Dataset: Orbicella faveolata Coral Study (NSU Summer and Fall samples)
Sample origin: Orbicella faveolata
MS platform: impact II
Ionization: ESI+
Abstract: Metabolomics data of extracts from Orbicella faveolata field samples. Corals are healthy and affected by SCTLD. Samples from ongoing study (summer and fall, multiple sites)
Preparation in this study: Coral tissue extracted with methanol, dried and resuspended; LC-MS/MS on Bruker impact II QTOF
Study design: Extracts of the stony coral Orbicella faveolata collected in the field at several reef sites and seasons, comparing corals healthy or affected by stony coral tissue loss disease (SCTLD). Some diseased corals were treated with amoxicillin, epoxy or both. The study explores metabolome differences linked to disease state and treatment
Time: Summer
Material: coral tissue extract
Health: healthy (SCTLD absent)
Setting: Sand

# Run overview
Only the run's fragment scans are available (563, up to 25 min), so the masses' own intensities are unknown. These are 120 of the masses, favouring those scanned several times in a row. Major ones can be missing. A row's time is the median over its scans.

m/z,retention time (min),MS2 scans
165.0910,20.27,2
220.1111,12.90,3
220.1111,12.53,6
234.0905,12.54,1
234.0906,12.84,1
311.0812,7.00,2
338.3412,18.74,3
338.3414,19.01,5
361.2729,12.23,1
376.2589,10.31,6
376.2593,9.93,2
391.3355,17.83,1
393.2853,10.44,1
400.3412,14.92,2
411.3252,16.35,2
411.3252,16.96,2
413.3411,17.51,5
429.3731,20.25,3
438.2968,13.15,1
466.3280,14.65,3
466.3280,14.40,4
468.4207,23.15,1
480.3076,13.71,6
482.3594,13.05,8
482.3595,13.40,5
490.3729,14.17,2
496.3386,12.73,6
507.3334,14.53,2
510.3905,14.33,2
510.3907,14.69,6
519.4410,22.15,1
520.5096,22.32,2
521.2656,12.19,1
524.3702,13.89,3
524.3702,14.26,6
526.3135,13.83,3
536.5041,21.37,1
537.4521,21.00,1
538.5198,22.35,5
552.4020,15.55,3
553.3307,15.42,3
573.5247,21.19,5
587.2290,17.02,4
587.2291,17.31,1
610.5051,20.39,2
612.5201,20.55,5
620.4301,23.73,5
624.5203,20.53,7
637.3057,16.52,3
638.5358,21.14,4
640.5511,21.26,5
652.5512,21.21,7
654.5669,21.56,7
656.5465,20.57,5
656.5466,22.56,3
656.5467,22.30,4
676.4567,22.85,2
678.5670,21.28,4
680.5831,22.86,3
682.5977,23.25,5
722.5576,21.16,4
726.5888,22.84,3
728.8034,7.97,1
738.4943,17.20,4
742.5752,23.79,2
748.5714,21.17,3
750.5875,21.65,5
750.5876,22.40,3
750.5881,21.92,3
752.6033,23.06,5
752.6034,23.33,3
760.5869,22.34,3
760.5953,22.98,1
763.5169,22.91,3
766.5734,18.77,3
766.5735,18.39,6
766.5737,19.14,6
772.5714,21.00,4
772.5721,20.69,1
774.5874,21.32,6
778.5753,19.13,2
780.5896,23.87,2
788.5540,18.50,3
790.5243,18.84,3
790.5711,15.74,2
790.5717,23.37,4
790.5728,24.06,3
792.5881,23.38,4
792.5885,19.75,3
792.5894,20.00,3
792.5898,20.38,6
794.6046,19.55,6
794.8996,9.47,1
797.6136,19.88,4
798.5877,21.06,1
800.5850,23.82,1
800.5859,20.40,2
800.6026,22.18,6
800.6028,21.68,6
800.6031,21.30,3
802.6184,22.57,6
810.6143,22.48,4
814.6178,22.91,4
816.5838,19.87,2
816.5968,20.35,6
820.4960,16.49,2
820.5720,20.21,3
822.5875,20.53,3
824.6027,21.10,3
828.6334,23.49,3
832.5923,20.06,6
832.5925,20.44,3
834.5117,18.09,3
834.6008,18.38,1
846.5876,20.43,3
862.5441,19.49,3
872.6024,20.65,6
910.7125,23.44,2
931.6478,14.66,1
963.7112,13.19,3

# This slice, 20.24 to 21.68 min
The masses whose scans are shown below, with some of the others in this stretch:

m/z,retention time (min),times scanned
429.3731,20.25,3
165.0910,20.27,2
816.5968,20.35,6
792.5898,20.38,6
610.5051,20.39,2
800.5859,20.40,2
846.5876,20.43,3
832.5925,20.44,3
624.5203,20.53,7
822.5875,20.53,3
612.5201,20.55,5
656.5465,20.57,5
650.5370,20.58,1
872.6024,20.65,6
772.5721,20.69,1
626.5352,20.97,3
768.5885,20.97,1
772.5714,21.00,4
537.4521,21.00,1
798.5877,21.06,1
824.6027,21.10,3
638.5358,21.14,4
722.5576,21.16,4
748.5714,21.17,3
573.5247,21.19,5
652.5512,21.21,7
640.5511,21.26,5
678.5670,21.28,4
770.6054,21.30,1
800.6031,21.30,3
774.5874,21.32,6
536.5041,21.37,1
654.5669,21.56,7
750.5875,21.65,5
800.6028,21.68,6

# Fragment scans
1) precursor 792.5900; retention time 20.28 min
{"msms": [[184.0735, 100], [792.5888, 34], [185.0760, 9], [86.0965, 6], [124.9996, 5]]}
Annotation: Lipid: PC O-38:6 (C46H82NO7P, [M+H]+). Sum composition; the individual chains are not resolved.

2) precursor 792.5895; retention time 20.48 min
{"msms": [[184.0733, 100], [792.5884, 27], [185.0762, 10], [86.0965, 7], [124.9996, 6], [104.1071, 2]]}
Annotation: ether phosphatidylcholine; PC O-38:6; C46H82NO7P; [M+H]+.

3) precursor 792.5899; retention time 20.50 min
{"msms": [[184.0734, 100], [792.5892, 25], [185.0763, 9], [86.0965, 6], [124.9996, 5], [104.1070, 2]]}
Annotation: Lipid: PC O-38:6 (C46H82NO7P, [M+H]+). Sum composition; the individual chains are not resolved.

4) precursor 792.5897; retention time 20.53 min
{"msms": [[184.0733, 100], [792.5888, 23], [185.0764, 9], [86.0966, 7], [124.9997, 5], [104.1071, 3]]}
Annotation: Lipid: PC O-38:6 (C46H82NO7P, [M+H]+).

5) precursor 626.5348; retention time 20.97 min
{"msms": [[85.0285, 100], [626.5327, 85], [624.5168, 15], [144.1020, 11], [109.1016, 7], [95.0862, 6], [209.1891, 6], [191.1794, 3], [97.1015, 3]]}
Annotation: The ion is best explained as C37H72NO6+.

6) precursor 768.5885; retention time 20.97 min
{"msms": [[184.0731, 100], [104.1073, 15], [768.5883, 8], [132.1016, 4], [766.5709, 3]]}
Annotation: Lipid: PC O-36:4 (C44H82NO7P, [M+H]+). Sum composition; the individual chains are not resolved.

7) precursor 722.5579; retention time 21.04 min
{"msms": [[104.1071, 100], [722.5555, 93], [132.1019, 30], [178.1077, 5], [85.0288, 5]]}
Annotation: Likely formula C42H75NO8 ([M+H]+, ion C42H76NO8+). (p = 0.98) Class: Glycerolipids.

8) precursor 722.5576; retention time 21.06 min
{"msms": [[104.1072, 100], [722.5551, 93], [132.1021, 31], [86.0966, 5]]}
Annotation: Likely formula C42H75NO8 ([M+H]+, ion C42H76NO8+). (p = 0.98) Class: Glycerolipids.

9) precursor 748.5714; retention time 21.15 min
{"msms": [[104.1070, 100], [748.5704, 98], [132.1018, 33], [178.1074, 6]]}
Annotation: Tentative composition C44H78NO8+.

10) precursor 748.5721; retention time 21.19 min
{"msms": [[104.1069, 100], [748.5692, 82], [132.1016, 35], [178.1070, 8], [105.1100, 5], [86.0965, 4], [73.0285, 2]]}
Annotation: Tentative composition C44H78NO8+.

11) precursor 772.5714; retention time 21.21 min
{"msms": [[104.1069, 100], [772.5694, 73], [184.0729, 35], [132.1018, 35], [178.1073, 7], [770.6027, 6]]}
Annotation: C46H77NO8, [M+H]+: DGCC 36:6 or an isomer (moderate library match).

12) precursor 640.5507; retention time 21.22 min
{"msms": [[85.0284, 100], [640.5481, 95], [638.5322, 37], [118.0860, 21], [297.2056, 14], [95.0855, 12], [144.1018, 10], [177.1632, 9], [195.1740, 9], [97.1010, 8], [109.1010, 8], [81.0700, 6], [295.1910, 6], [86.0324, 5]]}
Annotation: The ion is best explained as C38H74NO6+.

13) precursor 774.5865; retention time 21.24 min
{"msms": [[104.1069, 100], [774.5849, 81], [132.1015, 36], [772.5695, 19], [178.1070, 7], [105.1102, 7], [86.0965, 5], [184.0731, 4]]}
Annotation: Tentative composition C46H80NO8+.

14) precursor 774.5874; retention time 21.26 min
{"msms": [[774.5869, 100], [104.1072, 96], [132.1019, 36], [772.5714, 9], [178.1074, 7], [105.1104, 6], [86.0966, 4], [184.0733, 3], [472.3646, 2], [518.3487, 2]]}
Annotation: Tentative composition C46H80NO8+.

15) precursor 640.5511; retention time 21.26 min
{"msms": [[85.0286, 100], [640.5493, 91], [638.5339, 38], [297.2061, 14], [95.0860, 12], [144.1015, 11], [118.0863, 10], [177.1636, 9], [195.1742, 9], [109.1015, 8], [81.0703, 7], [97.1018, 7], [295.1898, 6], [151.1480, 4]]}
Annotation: The ion is best explained as C38H74NO6+.

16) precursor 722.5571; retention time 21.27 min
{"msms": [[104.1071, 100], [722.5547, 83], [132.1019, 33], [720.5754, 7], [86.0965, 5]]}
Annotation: Likely formula C42H75NO8 ([M+H]+, ion C42H76NO8+). (p = 0.98) Class: Glycerolipids.

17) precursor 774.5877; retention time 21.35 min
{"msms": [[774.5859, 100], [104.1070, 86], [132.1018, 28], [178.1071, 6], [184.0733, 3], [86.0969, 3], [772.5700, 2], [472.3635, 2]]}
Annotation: Tentative composition C46H80NO8+.

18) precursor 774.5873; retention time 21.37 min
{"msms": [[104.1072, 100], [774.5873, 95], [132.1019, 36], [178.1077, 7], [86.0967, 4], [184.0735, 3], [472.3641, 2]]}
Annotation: Tentative composition C46H80NO8+.

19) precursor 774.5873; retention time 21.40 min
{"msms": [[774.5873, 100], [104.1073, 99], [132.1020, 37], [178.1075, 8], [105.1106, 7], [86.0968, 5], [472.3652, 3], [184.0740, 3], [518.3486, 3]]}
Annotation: Tentative composition C46H80NO8+.

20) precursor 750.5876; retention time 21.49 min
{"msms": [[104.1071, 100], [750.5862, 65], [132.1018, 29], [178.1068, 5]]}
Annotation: Composition C44H80NO8+; not identified further. (p = 0.99) Class: Glycerolipids.

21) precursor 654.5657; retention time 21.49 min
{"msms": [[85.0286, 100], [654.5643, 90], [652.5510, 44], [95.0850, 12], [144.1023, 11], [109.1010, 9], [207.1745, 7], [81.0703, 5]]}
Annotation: Formula only (level 4): ion C39H76NO6+; adduct uncertain.

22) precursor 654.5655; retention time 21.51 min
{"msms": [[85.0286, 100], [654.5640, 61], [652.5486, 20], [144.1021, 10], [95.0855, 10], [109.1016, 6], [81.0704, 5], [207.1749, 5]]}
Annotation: Level 4: C39H76NO6+.

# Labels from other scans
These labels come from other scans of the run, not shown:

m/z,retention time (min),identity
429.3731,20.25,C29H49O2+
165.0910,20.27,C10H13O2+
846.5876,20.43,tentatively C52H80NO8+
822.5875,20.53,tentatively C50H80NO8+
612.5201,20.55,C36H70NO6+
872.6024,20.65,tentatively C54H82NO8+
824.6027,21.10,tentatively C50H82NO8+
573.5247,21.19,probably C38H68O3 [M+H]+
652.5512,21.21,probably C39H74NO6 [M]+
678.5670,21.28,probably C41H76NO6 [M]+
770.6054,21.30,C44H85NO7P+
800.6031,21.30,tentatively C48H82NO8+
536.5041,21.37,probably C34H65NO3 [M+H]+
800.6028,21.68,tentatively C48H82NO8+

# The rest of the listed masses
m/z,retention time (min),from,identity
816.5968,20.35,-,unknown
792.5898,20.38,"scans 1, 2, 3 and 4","PC O-38:6, C46H82NO7P [M+H]+"
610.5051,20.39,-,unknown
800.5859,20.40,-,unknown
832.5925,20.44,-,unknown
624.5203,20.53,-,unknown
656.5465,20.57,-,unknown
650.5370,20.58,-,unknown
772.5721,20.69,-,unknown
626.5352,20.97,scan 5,C37H72NO6+
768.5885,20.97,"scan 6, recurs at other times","PC O-36:4, C44H82NO7P [M+H]+ (perhaps background, or a peak's tail)"
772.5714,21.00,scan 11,"tentatively DGCC 36:6 or an isomer, C46H77NO8 [M+H]+"
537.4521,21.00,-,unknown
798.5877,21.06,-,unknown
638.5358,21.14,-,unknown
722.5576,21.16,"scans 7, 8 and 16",probably C42H75NO8 [M+H]+
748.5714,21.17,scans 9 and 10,tentatively C44H78NO8+
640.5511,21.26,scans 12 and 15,C38H74NO6+
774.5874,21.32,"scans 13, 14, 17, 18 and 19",tentatively C46H80NO8+
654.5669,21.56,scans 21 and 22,C39H76NO6+
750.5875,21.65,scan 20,C44H80NO8+